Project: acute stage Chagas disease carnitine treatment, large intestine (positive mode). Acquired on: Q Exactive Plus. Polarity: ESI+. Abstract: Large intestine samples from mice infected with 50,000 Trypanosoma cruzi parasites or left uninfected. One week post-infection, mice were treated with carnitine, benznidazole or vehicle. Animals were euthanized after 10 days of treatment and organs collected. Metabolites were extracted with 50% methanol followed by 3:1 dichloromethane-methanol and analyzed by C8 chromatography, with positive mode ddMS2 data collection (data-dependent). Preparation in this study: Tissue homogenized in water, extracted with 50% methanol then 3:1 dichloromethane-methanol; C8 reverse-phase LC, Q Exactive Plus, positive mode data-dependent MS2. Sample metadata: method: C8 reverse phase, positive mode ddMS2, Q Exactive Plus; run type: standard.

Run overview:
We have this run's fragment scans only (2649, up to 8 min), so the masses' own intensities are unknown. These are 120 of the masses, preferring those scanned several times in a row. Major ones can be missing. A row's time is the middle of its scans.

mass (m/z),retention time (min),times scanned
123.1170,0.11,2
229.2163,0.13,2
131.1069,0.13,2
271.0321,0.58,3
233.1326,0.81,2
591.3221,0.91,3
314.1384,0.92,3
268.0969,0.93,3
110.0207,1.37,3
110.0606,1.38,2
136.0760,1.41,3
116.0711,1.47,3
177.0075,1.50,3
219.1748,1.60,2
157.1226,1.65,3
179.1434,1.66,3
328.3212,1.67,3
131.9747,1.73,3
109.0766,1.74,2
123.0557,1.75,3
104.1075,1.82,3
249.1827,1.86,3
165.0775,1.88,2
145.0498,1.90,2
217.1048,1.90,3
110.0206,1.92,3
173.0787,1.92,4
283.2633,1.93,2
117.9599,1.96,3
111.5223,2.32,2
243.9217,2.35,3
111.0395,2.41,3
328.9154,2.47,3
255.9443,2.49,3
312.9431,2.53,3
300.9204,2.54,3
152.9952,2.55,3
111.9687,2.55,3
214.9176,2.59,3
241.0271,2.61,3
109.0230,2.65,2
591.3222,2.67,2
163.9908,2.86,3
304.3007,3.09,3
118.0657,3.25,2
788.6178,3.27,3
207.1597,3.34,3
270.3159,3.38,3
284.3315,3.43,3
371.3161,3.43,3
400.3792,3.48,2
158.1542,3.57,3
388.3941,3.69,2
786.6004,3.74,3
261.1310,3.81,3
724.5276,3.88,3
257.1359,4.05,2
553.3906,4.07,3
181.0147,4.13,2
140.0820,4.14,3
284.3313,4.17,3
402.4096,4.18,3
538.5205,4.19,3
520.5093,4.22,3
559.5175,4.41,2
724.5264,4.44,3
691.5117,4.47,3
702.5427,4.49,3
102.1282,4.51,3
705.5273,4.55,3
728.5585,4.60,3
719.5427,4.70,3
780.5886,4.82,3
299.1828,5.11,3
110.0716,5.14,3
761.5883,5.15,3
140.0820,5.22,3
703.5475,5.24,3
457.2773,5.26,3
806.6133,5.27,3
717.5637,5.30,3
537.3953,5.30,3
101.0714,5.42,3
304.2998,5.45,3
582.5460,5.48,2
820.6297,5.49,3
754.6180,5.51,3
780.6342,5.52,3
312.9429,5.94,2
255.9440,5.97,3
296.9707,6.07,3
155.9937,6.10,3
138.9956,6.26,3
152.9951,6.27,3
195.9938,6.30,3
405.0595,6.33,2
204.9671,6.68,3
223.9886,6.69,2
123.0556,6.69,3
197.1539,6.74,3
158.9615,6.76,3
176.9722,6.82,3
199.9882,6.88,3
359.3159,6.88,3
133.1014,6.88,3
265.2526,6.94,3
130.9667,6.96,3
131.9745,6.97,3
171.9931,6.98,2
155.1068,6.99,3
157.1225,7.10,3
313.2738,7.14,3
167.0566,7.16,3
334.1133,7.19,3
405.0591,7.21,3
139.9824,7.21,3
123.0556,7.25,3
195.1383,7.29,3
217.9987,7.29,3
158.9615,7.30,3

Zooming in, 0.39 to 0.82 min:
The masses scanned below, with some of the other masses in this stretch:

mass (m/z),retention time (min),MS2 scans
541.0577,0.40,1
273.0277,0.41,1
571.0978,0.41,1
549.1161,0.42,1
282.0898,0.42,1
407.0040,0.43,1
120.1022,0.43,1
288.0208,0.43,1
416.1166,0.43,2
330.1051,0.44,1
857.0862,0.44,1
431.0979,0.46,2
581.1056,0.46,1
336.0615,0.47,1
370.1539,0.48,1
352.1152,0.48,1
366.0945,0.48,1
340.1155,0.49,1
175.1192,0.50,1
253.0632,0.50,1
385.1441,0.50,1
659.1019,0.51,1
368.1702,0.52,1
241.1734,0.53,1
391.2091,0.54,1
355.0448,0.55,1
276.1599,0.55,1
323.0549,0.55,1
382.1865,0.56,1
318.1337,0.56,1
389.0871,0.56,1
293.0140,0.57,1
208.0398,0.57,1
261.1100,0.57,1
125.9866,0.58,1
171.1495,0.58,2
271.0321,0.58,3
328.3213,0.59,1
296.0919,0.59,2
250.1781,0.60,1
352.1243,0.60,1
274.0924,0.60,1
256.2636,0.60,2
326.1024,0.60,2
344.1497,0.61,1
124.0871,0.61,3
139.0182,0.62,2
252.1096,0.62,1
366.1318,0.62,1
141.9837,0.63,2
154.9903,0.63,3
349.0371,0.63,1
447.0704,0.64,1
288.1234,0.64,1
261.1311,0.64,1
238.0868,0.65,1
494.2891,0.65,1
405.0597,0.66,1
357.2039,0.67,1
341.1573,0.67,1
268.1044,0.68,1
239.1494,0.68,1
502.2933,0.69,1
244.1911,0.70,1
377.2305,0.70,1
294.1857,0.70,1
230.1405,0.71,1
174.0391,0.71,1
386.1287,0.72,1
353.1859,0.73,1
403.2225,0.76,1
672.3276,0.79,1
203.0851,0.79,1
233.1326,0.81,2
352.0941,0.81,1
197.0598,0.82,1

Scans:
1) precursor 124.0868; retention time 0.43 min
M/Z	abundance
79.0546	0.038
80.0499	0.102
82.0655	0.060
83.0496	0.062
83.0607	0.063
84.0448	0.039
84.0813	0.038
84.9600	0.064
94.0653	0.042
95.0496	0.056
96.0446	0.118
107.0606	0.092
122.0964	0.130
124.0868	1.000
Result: Ion formula C6H10N3+; adduct and structure open.

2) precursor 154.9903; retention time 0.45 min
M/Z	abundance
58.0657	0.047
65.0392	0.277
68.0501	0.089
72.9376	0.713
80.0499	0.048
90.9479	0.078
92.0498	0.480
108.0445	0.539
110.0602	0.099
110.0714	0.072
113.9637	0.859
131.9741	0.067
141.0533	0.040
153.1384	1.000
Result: Probably not a sample metabolite as such: iron adduct ion, FeC4H7N2O+. A better scan would help confirm this. (p = 0.92)

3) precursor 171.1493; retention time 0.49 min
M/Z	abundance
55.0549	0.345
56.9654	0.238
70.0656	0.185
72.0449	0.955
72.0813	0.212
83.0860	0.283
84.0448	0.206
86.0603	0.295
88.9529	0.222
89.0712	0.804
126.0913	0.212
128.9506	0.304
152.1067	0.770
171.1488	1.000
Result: Likely formula C9H18N2O ([M+H]+, ion C9H19N2O+). (p = 0.82).
Fragment ions: m/z 55.0549 C4H7+; m/z 70.0656 C4H8N+; m/z 72.0449 C3H6NO+ loss of C6H13N; m/z 72.0813 C4H10N+ loss of C5H9NO; m/z 83.0860 C6H11+ loss of C3H8N2O; m/z 84.0448 C4H6NO+ loss of C5H13N; m/z 86.0603 C4H8NO+ loss of C5H11N; m/z 89.0712 C3H9N2O+ loss of C6H10; m/z 126.0913 C7H12NO+ loss of C2H7N; m/z 171.1488 C9H19N2O+ precursor

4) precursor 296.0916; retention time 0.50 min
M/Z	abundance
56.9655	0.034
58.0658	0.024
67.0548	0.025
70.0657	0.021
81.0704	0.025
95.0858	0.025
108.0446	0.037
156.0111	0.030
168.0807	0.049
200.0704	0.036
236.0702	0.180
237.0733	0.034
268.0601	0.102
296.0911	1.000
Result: Precursor loses C2H4 to 268.0601, C2H4O2 to 236.0702. Tentative formulas, best first: C17H14NO4+ 0.84. Top candidate: [M+H]+ of C17H13NO4. Assuming C17H14NO4+: peaks explained: 268.0601 C15H10NO4+, 236.0702 C15H10NO2+, 200.0704 C12H10NO2+, 168.0807 C12H10N+, 108.0446 C6H6NO+, 67.0548 C5H7+.

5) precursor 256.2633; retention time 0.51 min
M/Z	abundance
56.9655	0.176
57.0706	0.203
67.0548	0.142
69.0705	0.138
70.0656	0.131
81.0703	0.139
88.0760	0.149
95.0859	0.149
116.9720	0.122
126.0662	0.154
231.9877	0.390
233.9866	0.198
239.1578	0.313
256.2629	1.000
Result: Ion formula C16H34NO+; adduct and structure open. A better scan would help confirm this.

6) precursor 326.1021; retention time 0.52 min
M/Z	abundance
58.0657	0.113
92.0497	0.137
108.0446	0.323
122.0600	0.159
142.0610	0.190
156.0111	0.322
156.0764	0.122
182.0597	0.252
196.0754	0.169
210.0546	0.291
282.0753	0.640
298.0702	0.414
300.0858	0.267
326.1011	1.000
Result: Tentative composition C18H16NO5+. (p = 0.57).
Fragment ions: m/z 58.0657 C3H8N+; m/z 92.0497 C6H6N+; m/z 108.0446 C6H6NO+; m/z 122.0600 C7H8NO+; m/z 182.0597 C12H8NO+; m/z 196.0754 C13H10NO+; m/z 210.0546 C13H8NO2+; m/z 282.0753 C16H12NO4+ loss of C2H4O; m/z 298.0702 C16H12NO5+ loss of C2H4; m/z 300.0858 C16H14NO5+ loss of C2H2; m/z 326.1011 C18H16NO5+ precursor

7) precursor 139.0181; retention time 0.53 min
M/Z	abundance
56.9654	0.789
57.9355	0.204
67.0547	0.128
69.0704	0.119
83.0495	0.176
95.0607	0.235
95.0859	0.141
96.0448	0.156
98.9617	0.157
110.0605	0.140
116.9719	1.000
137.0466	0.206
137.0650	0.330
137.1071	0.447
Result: Likely inorganic or metal-containing ion. A better scan would help confirm this. (p = 0.78)

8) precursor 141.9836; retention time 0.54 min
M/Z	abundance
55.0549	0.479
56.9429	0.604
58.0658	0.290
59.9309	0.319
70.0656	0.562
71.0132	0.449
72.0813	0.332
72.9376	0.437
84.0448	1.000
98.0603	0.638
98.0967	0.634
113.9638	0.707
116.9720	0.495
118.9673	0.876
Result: Likely inorganic or metal-containing ion. A better scan would help confirm this. (p = 0.78)

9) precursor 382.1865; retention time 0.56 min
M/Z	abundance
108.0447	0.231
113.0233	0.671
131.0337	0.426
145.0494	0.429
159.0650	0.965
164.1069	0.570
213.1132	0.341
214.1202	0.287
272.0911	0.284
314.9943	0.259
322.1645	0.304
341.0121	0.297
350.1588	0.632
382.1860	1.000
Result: Tentative formulas, best first: C19H28NO7+ 0.54. Assuming C19H28NO7+: fragments: 350.1588 C18H24NO6+, 322.1645 C17H24NO5+, 213.1132 C11H17O4+, 164.1069 C10H14NO+, 159.0650 C7H11O4+, 145.0494 C6H9O4+, 131.0337 C5H7O4+, 113.0233 C5H5O3+.

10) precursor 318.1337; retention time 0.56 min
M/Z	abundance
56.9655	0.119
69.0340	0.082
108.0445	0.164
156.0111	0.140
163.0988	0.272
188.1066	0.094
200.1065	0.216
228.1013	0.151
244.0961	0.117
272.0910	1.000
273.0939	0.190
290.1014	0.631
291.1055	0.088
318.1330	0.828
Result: Likely formula C17H19NO5 ([M+H]+, ion C17H20NO5+). (p = 0.85).
Fragment ions: m/z 69.0340 C4H5O+; m/z 108.0445 C6H6NO+; m/z 163.0988 C10H13NO+•; m/z 188.1066 C12H14NO+; m/z 200.1065 C13H14NO+; m/z 228.1013 C14H14NO2+ loss of C3H6O3; m/z 244.0961 C14H14NO3+ loss of C3H6O2; m/z 272.0910 C15H14NO4+ loss of C2H6O; m/z 318.1330 C17H20NO5+ precursor

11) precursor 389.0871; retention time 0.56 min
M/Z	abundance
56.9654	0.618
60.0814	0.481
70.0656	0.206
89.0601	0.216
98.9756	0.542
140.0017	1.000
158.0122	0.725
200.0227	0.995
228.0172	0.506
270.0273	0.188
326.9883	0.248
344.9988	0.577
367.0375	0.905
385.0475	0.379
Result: By mass alone: 89.0601 C4H9O2+, 70.0656 C4H8N+, 60.0814 C3H10N+. Possible markers: 89.0601 (polyethylene glycol unit), 70.0656 (proline immonium).

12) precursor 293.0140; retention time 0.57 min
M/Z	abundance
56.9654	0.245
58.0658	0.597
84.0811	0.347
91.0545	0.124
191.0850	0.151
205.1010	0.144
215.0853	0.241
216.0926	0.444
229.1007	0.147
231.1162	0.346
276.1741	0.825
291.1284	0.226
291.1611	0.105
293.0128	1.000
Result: Ion formula C9H10N4NaO2S2+; adduct and structure open. This ion alone may not settle the call. Much of the strong signal is not assigned to this ion.

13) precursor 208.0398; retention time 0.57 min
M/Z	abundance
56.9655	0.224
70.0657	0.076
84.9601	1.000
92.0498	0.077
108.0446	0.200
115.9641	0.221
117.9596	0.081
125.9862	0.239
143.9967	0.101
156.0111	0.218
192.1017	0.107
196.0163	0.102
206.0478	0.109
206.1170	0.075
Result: By mass alone: 70.0657 C4H8N+.

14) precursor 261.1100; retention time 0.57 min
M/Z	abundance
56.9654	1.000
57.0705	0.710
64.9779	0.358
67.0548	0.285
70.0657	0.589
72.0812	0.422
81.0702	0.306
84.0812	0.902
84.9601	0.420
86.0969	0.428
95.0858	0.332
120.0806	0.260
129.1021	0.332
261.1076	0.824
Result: By mass alone: 120.0806 C8H10N+, 95.0858 C7H11+, 86.0969 C5H12N+, 84.0812 C5H10N+, 81.0702 C6H9+, 72.0812 C4H10N+, 70.0657 C4H8N+, 67.0548 C5H7+, 57.0705 C4H9+. Possible markers: 120.0806 (phenylalanine immonium), 86.0969 (leucine or isoleucine immonium), 84.0812 (lysine or pipecolate immonium).

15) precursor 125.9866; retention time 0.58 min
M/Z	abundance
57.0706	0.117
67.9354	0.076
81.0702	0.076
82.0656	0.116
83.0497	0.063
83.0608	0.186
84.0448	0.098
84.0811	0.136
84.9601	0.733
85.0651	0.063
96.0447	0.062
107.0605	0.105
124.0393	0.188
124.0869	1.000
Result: Unknown.

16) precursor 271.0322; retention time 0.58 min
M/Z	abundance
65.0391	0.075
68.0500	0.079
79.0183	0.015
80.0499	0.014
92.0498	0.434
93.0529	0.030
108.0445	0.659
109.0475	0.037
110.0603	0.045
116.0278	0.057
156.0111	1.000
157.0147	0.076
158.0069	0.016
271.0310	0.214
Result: C9H10N4O2S2, seen as [M+H]+. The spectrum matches sulfamethizole, Cc1nnc(NS(=O)(=O)c2ccc(N)cc2)s1 (MSI level 2).
Fragment ions: m/z 65.0391 C5H5+; m/z 80.0499 C5H6N+; m/z 92.0498 C6H6N+ from *c1ccc(N)cc1; m/z 108.0445 C6H6NO+; m/z 110.0603 C6H8NO+; m/z 116.0278 C3H6N3S+; m/z 156.0111 C6H6NO2S+ from *S(=O)(=O)c1ccc(N)cc1; m/z 271.0310 C9H11N4O2S2+ precursor

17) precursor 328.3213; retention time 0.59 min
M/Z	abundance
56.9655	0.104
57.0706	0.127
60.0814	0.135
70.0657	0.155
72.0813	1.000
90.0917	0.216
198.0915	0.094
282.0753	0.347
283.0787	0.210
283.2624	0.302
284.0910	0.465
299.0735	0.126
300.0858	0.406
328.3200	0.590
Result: Ion formula C20H42NO2+; adduct and structure open. (p = 0.98).
Structure candidates for C20H41NO2 [M+H]+, most likely first: 4-aminobutyl hexadecanoate, CCCCCCCCCCCCCCCC(=O)OCCCCN 0.09; 2-(dimethylamino)ethyl hexadecanoate, CCCCCCCCCCCCCCCC(=O)OCCN(C)C 0.05; other 0.86
Fragment ions: m/z 57.0706 C4H9+; m/z 60.0814 C3H10N+; m/z 70.0657 C4H8N+; m/z 72.0813 C4H10N+; m/z 90.0917 C4H12NO+; m/z 283.2624 C18H35O2+ loss of C2H7N; m/z 328.3200 C20H42NO2+ precursor

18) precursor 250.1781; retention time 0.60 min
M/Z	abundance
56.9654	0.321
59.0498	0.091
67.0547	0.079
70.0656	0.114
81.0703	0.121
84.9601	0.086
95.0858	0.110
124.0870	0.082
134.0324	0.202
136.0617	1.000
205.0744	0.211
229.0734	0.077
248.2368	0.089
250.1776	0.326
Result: By mass alone: 95.0858 C7H11+, 81.0703 C6H9+, 70.0656 C4H8N+, 67.0547 C5H7+, 59.0498 C3H7O+.

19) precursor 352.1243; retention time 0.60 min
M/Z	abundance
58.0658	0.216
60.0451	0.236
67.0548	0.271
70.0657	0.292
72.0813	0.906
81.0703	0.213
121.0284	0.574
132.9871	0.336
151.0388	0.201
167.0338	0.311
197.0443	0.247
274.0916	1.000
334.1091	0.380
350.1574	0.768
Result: By mass alone: 81.0703 C6H9+, 72.0813 C4H10N+, 70.0657 C4H8N+, 67.0548 C5H7+, 60.0451 C2H6NO+, 58.0658 C3H8N+. Possible markers: 70.0657 (proline immonium).

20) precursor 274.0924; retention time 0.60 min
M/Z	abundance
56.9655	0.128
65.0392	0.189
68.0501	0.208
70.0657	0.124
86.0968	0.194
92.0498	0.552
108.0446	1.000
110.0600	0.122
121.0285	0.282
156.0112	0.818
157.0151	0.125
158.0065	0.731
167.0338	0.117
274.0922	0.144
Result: Likely formula C11H15NO7 ([M+H]+, ion C11H16NO7+). (p = 0.76).
Structure candidates, most likely first: 5-N-Acetyl-2-deoxy-2,3-didehydro-neuraminic acid, CC(=O)NC1C(O)C=C(C(=O)O)OC1C(O)C(O)CO as [M+H-H2O]+ 0.17; CC1=NC2C(C=C(C(=O)O)OC2C(O)C(O)CO)O1 as [M+H]+ 0.03; other 0.80
Fragment ions: m/z 65.0392 C5H5+; m/z 68.0501 C4H6N+; m/z 70.0657 C4H8N+; m/z 86.0968 C5H12N+; m/z 92.0498 C6H6N+; m/z 108.0446 C6H6NO+; m/z 110.0600 C6H8NO+; m/z 121.0285 C7H5O2+; m/z 167.0338 C8H7O4+; m/z 274.0922 C11H16NO7+ precursor

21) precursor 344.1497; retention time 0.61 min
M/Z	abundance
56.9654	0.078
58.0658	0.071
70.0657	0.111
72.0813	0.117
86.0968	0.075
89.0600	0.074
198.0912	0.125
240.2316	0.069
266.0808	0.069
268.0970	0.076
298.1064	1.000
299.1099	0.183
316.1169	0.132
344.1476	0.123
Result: Tentative composition C19H22NO5+. This spectrum alone may not be enough to confirm it.

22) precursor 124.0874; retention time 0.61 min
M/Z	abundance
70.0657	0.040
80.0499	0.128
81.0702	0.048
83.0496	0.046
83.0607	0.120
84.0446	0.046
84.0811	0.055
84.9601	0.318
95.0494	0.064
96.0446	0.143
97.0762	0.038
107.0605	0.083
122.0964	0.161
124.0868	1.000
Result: Ion formula C6H10N3+; adduct and structure open.

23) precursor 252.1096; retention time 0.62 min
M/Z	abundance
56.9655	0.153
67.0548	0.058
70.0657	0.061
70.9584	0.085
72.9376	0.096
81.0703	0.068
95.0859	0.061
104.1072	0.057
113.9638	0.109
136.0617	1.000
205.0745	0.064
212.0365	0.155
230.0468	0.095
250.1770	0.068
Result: Tentative composition C10H14N5O3+. (p = 0.86).
Structure candidates for C10H13N5O3 [M+H]+, most likely first: cordycepin, Nc1ncnc2c1ncn2C1OC(CO)CC1O 0.08; Oxetanocin A, Nc1ncnc2c1ncn2C1OC(CO)C1CO 0.04; Deoxyadenosine, Nc1ncnc2c1ncn2C1CC(O)C(CO)O1 0.03; other 0.85
Fragment ions: m/z 67.0548 C5H7+; m/z 70.0657 C4H8N+; m/z 81.0703 C6H9+; m/z 95.0859 C7H11+; m/z 136.0617 C5H6N5+

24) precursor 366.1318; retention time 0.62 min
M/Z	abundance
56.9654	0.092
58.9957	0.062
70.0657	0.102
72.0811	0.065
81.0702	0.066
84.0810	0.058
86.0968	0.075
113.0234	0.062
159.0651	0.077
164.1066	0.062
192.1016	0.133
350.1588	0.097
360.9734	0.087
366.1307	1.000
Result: Tentative composition C19H21NNaO5+. (p = 0.59).
Structure candidates for C19H21NO5 [M+Na]+, most likely first: CC12CCC(C(=O)Nc3ccc4c(c3)OCCO4)(C(=O)C1=O)C2(C)C 0.14; other 0.86
Fragment ions: m/z 70.0657 C4H8N+; m/z 72.0811 C4H10N+; m/z 81.0702 C6H9+; m/z 84.0810 C5H10N+; m/z 86.0968 C5H12N+; m/z 113.0234 C5H5O3+; m/z 159.0651 C7H11O4+; m/z 164.1066 C10H14NO+; m/z 192.1016 C11H14NO2+; m/z 366.1307 C19H21NNaO5+ precursor

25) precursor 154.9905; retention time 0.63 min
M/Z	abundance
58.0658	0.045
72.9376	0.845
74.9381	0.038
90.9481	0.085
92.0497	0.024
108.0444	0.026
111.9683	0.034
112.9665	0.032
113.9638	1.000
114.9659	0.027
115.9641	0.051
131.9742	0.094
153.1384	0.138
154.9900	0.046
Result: Likely inorganic or metal-containing ion. (p = 0.80)

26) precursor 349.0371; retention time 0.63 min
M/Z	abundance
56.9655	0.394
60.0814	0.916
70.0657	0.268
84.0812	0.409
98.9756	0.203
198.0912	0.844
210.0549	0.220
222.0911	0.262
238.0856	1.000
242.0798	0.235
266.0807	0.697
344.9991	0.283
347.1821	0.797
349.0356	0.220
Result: By mass alone: 84.0812 C5H10N+, 70.0657 C4H8N+, 60.0814 C3H10N+. Possible markers: 84.0812 (lysine or pipecolate immonium), 70.0657 (proline immonium).

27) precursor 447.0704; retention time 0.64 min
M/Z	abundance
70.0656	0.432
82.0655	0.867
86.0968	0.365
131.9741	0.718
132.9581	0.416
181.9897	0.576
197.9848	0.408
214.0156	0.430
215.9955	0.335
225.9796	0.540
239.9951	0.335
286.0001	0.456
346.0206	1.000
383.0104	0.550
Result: By mass alone: 86.0968 C5H12N+, 82.0655 C5H8N+, 70.0656 C4H8N+. Possible markers: 86.0968 (leucine or isoleucine immonium), 70.0656 (proline immonium).

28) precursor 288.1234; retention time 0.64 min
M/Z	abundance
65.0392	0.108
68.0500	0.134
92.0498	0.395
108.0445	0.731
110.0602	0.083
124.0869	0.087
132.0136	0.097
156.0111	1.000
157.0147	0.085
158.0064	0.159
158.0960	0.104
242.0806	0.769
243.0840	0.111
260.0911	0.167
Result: Likely formula C16H17NO4 ([M+H]+, ion C16H18NO4+). (p = 0.92).
Fragment ions: m/z 65.0392 C5H5+; m/z 68.0500 C4H6N+; m/z 92.0498 C6H6N+; m/z 108.0445 C6H6NO+; m/z 110.0602 C6H8NO+; m/z 158.0960 C11H12N+; m/z 242.0806 C14H12NO3+ loss of C2H6O; m/z 260.0911 C14H14NO4+ loss of C2H4

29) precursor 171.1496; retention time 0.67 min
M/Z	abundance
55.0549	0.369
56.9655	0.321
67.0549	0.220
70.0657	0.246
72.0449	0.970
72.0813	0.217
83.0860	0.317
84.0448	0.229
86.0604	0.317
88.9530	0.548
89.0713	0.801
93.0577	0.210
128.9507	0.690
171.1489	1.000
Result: Tentative composition C9H19N2O+. (p = 0.57).
Fragment ions: m/z 55.0549 C4H7+; m/z 67.0549 C5H7+; m/z 70.0657 C4H8N+; m/z 72.0449 C3H6NO+ loss of C6H13N; m/z 72.0813 C4H10N+ loss of C5H9NO; m/z 83.0860 C6H11+ loss of C3H8N2O; m/z 84.0448 C4H6NO+ loss of C5H13N; m/z 86.0604 C4H8NO+ loss of C5H11N; m/z 89.0713 C3H9N2O+ loss of C6H10; m/z 93.0577 C6H7N+•; m/z 171.1489 C9H19N2O+ precursor

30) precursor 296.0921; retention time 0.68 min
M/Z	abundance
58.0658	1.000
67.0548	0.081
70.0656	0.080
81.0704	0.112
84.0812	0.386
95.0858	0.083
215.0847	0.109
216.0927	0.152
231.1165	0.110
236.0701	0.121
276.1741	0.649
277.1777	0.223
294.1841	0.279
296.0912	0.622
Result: By mass alone: 95.0858 C7H11+, 84.0812 C5H10N+, 81.0704 C6H9+, 70.0656 C4H8N+, 67.0548 C5H7+, 58.0658 C3H8N+. Possible markers: 84.0812 (lysine or pipecolate immonium).

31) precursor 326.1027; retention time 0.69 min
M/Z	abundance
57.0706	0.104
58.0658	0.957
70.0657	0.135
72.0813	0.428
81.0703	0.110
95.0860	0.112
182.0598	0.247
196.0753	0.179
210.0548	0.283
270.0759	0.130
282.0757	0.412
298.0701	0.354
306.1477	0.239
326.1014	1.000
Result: Tentative formulas, best first: C18H16NO5+ 0.82. Top candidate: [M+H]+ of C18H15NO5. Assuming C18H16NO5+: assigned ions: 298.0701 C16H12NO5+, 282.0757 C16H12NO4+, 270.0759 C15H12NO4+, 210.0548 C13H8NO2+, 196.0753 C13H10NO+, 182.0598 C12H8NO+, 81.0703 C6H9+, 70.0657 C4H8N+, 58.0658 C3H8N+, 57.0706 C4H9+.

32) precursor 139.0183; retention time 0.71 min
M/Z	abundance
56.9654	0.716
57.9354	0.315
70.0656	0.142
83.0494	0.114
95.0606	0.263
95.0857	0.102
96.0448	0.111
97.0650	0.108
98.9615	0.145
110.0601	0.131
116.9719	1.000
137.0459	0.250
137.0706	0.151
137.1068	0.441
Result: Likely inorganic or metal-containing ion. A better scan would help confirm this. (p = 0.78)

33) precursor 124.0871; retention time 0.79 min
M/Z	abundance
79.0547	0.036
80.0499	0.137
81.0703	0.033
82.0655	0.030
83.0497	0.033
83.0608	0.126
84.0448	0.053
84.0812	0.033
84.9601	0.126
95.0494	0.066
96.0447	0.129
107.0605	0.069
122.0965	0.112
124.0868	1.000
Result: Ion formula C6H10N3+; adduct and structure open.

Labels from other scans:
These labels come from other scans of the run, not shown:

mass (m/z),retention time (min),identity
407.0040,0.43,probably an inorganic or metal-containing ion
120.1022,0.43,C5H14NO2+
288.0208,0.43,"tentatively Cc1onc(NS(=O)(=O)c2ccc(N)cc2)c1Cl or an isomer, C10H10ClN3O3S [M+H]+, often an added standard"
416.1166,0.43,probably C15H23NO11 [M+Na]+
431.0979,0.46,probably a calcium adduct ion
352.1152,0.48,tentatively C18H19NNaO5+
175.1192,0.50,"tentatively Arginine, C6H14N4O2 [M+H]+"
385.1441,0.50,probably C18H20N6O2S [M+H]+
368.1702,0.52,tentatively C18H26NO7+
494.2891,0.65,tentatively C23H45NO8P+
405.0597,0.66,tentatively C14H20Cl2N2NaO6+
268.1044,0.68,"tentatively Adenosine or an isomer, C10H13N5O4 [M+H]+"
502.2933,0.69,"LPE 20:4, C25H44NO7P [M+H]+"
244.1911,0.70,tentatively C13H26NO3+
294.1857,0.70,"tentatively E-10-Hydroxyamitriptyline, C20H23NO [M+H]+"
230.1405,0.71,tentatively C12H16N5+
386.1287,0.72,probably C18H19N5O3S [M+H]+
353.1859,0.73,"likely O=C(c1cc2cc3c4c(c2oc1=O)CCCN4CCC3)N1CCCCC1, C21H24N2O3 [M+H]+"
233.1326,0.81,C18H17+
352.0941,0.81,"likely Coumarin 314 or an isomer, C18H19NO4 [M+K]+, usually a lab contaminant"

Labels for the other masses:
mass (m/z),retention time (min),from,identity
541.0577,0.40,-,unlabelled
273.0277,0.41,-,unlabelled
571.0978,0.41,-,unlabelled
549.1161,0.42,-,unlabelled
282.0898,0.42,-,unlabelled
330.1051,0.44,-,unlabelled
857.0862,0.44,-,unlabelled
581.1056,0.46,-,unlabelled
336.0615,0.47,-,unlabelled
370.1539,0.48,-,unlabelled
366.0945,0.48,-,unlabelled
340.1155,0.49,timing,probably [M+Na]+ of the molecule that gives 318.1337 (C17H19NO5)
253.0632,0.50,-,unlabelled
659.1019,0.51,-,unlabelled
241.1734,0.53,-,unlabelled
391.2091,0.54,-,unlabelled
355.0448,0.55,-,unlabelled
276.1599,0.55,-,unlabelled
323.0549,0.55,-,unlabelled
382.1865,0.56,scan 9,unlabelled
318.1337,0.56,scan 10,probably C17H19NO5 [M+H]+
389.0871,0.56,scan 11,unlabelled
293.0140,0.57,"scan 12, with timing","probably [M+Na]+ of the molecule that gives 271.0321 (putatively sulfamethizole), often an added standard"
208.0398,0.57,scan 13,unlabelled
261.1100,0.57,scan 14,unlabelled
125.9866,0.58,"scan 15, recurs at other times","unlabelled (perhaps background, or a peak's tail)"
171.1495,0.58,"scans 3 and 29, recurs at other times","probably C9H18N2O [M+H]+ (perhaps background, or a peak's tail)"
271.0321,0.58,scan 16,"putatively sulfamethizole, C9H10N4O2S2 [M+H]+, often an added standard"
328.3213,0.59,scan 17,C20H42NO2+
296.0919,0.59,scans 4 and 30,unlabelled
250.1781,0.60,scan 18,unlabelled
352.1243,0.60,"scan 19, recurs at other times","unlabelled (perhaps background, or a peak's tail)"
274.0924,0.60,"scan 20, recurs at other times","probably C11H15NO7 [M+H]+ (perhaps background, or a peak's tail)"
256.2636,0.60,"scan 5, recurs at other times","probably C16H34NO+ (perhaps background, or a peak's tail)"
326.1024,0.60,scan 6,tentatively C18H16NO5+
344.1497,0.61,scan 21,tentatively C19H22NO5+
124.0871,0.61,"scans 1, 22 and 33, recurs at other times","probably C6H10N3+ (perhaps background, or a peak's tail)"
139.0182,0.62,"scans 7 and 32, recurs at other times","probably an inorganic or metal-containing ion (perhaps background, or a peak's tail)"
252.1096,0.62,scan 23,tentatively C10H14N5O3+
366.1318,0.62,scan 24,tentatively C19H21NNaO5+
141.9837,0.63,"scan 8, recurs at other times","probably an inorganic or metal-containing ion (perhaps background, or a peak's tail)"
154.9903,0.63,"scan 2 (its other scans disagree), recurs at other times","probably an iron adduct ion (perhaps background, or a peak's tail)"
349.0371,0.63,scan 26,unlabelled
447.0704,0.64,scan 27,unlabelled
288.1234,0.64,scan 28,probably C16H17NO4 [M+H]+
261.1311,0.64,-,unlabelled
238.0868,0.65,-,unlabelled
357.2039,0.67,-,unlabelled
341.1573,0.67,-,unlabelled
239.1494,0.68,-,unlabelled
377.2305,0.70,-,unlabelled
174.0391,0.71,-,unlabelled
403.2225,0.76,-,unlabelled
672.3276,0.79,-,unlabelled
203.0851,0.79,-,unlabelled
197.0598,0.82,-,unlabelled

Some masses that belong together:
- At 0.56 min, 2 masses probably come from one molecule, C17H19NO5: 318.1337 [M+H]+ and 340.1155 [M+Na]+.
- At 0.58 min, 2 masses probably come from one molecule, putatively sulfamethizole (C9H10N4O2S2), often an added standard: 271.0321 [M+H]+ and 293.0140 [M+Na]+.